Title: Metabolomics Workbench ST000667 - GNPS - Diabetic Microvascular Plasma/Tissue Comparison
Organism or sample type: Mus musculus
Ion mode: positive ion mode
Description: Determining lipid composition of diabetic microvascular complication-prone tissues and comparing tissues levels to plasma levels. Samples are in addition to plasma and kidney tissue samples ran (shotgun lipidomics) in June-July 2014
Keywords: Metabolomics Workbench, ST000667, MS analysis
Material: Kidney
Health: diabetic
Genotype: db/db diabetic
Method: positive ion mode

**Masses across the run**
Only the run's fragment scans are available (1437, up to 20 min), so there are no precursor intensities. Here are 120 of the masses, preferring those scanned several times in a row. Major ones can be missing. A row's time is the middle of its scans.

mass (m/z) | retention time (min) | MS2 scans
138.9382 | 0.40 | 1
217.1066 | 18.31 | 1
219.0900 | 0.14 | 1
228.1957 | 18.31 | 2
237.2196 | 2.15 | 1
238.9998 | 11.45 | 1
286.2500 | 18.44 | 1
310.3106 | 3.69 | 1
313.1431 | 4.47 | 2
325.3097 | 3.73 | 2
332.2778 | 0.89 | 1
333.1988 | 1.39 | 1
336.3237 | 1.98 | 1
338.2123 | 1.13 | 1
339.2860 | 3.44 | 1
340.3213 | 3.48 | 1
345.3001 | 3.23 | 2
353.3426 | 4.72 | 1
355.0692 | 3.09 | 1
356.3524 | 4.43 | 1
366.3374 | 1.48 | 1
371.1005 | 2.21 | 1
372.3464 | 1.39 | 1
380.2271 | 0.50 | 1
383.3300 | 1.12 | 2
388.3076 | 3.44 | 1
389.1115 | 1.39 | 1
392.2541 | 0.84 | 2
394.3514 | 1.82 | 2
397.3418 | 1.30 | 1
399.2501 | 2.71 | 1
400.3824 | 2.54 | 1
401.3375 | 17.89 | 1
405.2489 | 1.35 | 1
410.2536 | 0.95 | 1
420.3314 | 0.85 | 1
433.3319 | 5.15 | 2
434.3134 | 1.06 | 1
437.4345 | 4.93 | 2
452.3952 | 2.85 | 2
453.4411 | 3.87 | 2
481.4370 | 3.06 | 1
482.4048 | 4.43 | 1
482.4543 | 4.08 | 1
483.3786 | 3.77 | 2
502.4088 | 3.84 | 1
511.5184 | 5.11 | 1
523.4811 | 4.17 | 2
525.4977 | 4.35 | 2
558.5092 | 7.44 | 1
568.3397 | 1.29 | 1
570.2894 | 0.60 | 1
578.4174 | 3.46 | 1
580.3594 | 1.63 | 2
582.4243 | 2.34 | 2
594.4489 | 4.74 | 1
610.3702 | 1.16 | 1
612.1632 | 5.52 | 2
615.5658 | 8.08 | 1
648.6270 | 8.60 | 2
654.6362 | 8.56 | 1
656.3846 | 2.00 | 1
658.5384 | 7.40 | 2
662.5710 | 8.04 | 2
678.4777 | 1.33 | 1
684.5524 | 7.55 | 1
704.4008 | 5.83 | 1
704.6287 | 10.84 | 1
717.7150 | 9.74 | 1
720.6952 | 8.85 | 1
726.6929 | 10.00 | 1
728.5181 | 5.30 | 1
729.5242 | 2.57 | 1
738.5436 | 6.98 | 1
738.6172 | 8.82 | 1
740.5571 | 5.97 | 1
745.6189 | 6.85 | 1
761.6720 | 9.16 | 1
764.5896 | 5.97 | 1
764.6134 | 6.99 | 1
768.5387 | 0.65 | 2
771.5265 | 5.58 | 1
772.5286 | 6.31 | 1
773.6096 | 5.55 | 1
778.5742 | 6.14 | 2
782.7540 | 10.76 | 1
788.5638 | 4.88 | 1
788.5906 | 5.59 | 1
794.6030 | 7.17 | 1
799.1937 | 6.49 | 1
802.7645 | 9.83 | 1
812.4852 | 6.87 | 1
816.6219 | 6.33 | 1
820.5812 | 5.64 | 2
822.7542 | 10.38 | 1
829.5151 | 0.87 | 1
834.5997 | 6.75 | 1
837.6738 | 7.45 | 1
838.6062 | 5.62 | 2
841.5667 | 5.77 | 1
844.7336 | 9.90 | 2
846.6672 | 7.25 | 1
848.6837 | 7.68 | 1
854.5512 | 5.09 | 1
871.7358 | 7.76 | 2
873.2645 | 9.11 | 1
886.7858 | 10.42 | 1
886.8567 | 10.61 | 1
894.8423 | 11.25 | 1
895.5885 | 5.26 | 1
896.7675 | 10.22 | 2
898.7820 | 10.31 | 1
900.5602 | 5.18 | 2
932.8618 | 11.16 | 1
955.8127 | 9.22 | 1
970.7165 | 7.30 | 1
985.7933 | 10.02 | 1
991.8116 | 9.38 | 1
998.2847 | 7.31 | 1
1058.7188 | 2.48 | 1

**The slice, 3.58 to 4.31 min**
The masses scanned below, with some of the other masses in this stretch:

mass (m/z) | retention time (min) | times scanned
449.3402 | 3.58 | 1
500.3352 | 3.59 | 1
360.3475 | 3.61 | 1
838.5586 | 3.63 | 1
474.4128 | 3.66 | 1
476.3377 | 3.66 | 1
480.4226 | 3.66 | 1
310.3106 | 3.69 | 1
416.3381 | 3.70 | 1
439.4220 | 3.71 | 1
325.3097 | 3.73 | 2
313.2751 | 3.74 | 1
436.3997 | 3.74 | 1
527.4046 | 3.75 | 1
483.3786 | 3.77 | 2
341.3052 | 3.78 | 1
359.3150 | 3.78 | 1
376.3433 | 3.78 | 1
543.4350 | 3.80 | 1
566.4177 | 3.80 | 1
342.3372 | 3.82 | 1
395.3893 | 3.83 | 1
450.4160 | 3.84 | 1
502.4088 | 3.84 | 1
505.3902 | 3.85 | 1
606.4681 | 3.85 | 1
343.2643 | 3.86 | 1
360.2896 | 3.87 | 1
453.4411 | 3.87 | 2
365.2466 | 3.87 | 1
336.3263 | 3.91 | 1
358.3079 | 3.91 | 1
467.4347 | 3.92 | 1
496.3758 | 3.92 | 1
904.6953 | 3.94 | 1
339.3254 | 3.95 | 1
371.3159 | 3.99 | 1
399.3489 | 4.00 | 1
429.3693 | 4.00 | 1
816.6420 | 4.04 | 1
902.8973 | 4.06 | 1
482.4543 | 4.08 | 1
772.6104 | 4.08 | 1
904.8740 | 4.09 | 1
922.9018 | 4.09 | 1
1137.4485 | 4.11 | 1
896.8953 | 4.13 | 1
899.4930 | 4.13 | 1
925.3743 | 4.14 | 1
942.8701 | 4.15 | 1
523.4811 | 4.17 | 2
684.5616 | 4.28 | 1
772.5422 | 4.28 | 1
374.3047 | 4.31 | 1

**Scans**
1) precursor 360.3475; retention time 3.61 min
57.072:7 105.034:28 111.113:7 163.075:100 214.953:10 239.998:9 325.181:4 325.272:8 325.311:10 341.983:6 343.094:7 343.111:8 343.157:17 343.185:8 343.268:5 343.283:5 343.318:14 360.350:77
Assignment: Best ion formula, uncertain: C21H46NO3+.

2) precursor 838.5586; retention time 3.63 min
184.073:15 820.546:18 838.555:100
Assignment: C46H81NO10P+; most likely C46H80NO10P as [M+H]+. No structure assigned. Likely class: Glycerophospholipids.
Peak assignments: 838.555 C46H81NO10P+ precursor | 820.546 C46H79NO9P+ | 184.073 C5H15NO4P+

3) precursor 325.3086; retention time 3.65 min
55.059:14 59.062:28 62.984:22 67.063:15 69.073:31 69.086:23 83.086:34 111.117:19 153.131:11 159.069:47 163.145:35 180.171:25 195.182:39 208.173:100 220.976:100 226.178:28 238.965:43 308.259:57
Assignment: Best ion formula, uncertain: C21H41O2+. A better scan would help confirm this.

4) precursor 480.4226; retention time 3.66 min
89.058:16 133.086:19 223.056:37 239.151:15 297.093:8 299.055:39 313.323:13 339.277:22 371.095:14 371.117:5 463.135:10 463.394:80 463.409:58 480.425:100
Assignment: The ion is C26H58NO6+. A better scan would help confirm this.

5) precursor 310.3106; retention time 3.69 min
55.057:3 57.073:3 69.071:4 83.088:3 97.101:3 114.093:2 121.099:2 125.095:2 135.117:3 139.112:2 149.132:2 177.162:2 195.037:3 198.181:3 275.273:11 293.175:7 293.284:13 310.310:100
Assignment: Likely the lipid FA 20:1 amide (C20H39NO, [M+H]+).
Peak assignments: 310.310 C20H40NO+ precursor | 293.284 C20H37O+ | 275.273 C20H35+ | 149.132 C11H17+ | 139.112 C9H15O+ | 135.117 C10H15+ | 97.101 C7H13+ | 69.071 C5H9+

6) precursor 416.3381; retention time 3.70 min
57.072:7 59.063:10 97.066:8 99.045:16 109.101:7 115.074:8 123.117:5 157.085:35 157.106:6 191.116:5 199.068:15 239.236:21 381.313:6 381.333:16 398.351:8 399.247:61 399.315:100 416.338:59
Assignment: Low-mass fragments fit 123.117 C9H15+, 109.101 C8H13+.

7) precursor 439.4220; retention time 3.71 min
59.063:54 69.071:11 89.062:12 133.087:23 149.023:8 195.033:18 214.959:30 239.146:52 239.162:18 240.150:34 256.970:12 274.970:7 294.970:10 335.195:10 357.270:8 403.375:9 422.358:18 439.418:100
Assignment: Low-mass fragments fit 133.087 C6H13O3+, 69.071 C5H9+.

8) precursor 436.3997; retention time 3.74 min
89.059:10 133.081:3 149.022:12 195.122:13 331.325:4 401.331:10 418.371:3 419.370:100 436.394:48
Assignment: The ion is C24H54NO5+. A better scan would help confirm this.

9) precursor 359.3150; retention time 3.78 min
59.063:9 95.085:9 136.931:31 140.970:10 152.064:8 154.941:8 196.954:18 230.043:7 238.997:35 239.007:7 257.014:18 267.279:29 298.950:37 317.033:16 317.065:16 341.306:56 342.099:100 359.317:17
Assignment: Best ion formula, uncertain: C21H43O4+. Some main peaks are unassigned, so the spectrum may be mixed.

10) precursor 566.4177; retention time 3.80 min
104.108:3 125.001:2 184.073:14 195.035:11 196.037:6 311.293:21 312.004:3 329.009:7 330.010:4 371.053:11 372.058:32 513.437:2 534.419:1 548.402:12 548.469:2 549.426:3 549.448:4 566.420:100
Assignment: [M+H]+ of LPC 21:0, C29H60NO7P (rule-based lipid annotation). The spectrum gives chain length, not branching or attachment site.
Peak assignments: 566.420 C29H61NO7P+ precursor | 311.293 C20H39O2+ | 196.037 C5H11NO5P+ | 184.073 C5H15NO4P+ | 125.001 C2H6O4P+

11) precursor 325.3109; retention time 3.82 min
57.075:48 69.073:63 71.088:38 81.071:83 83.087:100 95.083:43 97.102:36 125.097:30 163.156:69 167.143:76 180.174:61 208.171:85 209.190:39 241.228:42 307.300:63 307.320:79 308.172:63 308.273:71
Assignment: Best ion formula, uncertain: C21H41O2+.

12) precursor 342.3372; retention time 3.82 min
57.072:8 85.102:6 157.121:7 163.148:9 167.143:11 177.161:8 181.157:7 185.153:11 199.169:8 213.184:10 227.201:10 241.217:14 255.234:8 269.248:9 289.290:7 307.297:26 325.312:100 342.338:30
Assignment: The ion is C21H44NO2+.
Peak assignments: 342.338 C21H44NO2+ precursor | 325.312 C21H41O2+ | 289.290 C21H37+ | 269.248 C17H33O2+ | 241.217 C15H29O2+ | 227.201 C14H27O2+ | 213.184 C13H25O2+ | 199.169 C12H23O2+ | 185.153 C11H21O2+ | 167.143 C11H19O+ | 163.148 C12H19+ | 85.102 C6H13+

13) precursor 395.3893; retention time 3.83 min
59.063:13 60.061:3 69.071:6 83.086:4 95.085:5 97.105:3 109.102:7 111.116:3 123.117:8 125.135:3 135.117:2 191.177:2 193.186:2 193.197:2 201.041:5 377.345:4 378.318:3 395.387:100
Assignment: Best ion formula, uncertain: C26H51O2+.

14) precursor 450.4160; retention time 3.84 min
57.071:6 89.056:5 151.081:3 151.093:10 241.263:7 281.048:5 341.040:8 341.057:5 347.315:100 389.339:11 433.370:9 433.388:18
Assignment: Low-mass fragments fit 57.071 C4H9+.

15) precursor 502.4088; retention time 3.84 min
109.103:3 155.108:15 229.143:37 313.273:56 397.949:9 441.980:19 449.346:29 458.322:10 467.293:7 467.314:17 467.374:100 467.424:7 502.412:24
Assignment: Losses from the precursor: H2O + NH3 to 467.374. Formula candidates: C28H56NO6+ 0.22.

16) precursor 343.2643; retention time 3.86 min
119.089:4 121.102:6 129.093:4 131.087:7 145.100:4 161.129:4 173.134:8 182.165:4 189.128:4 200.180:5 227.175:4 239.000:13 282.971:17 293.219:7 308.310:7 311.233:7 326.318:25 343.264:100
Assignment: Low-mass fragments fit 121.102 C9H13+.

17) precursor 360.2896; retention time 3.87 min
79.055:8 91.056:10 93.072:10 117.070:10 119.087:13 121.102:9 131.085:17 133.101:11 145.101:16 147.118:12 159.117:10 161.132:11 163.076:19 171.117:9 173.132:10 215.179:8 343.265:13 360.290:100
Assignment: The ion is C23H38NO2+.
Peak assignments: 360.290 C23H38NO2+ precursor | 343.265 C23H35O2+ | 215.179 C16H23+ | 173.132 C13H17+ | 171.117 C13H15+ | 163.076 C10H11O2+ | 161.132 C12H17+ | 159.117 C12H15+ | 147.118 C11H15+ | 145.101 C11H13+ | 133.101 C10H13+ | 131.085 C10H11+ | 121.102 C9H13+ | 119.087 C9H11+ | 117.070 C9H9+ | 79.055 C6H7+

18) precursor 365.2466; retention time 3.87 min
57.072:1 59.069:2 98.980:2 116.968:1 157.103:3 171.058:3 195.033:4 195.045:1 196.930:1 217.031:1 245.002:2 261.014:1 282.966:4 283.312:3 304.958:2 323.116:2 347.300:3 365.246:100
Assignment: The ion is C23H34NaO2+. This ion alone may not settle the call.

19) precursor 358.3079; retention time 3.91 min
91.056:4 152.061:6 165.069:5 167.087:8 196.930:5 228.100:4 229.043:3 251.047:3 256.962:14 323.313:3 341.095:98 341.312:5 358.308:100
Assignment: The ion is C22H41NNaO+. This ion alone may not settle the call. Some main peaks are unassigned, so the spectrum may be mixed.

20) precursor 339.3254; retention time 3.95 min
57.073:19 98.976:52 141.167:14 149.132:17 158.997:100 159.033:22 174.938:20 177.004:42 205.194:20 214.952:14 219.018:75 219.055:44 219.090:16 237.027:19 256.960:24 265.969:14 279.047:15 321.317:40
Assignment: Losses from the precursor: H2O to 321.317.

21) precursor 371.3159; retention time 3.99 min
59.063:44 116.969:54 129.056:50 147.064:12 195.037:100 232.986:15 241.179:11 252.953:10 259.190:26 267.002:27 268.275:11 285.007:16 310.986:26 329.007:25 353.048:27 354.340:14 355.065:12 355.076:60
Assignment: Best ion formula, uncertain: C22H43O4+. A better scan would help confirm this. Some main peaks are unassigned, so the spectrum may be mixed.

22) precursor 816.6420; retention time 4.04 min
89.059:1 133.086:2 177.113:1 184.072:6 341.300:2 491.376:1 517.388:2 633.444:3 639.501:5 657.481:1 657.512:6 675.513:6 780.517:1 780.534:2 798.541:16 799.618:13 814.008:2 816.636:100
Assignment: Losses from the precursor: NH3 to 799.618. Low-mass fragments fit 89.059 C4H9O2+.

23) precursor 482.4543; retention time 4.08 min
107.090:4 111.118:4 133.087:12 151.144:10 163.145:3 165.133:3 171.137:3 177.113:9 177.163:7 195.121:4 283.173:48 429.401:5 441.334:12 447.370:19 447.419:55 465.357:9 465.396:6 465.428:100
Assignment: Losses from the precursor: NH3 to 465.428, H2O + NH3 to 447.419.

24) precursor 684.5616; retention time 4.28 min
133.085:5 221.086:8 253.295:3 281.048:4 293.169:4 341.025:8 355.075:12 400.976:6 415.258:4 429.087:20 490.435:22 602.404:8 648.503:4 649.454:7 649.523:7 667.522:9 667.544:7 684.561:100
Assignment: Best ion formula, uncertain: C36H78NO10+. A better scan would help confirm this.

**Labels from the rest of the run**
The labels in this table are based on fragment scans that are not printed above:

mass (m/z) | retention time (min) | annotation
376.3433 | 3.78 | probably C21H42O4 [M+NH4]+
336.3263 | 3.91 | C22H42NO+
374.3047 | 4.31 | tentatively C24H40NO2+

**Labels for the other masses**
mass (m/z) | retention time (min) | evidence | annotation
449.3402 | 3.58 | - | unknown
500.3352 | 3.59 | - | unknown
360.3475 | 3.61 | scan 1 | tentatively C21H46NO3+
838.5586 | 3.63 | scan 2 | probably C46H80NO10P [M+H]+
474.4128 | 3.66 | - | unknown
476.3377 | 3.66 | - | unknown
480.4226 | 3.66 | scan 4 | probably C26H58NO6+
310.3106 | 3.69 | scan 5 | likely FA 20:1 amide, C20H39NO [M+H]+
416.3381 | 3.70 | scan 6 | unknown
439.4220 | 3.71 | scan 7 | unknown
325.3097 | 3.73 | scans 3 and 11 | tentatively C21H41O2+
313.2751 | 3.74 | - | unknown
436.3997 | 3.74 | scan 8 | probably C24H54NO5+
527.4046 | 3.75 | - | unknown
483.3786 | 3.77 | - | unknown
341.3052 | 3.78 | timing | probably [M+H-H2O]+ of the molecule that gives 376.3433 (C21H42O4)
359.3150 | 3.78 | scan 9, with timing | probably [M+H]+ of the molecule that gives 376.3433 (C21H42O4)
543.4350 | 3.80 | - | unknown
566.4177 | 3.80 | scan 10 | LPC 21:0, C29H60NO7P [M+H]+
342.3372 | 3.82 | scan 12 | C21H44NO2+
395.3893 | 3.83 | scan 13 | tentatively C26H51O2+
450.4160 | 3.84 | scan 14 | unknown
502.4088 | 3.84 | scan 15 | unknown
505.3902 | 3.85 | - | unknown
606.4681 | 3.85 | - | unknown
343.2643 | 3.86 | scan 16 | unknown
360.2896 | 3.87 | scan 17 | C23H38NO2+
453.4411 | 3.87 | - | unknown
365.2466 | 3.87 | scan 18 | probably C23H34NaO2+
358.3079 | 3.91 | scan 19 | probably C22H41NNaO+ (the spectrum may be mixed)
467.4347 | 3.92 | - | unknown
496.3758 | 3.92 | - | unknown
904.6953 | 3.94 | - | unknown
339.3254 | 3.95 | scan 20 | unknown
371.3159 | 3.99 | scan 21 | tentatively C22H43O4+ (the spectrum may be mixed)
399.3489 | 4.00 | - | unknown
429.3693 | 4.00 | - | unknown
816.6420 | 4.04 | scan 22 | unknown
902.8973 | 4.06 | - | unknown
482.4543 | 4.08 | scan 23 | unknown
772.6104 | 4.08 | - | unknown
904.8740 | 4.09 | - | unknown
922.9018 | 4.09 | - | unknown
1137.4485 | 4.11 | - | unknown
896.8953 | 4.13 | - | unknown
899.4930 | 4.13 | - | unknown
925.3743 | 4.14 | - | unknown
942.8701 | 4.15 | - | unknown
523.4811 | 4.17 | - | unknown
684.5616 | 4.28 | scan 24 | tentatively C36H78NO10+
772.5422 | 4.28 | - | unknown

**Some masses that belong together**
- At 3.78 min, 3 masses probably come from one molecule, C21H42O4: 376.3433 [M+NH4]+, 359.3150 [M+H]+ and 341.3052 [M+H-H2O]+.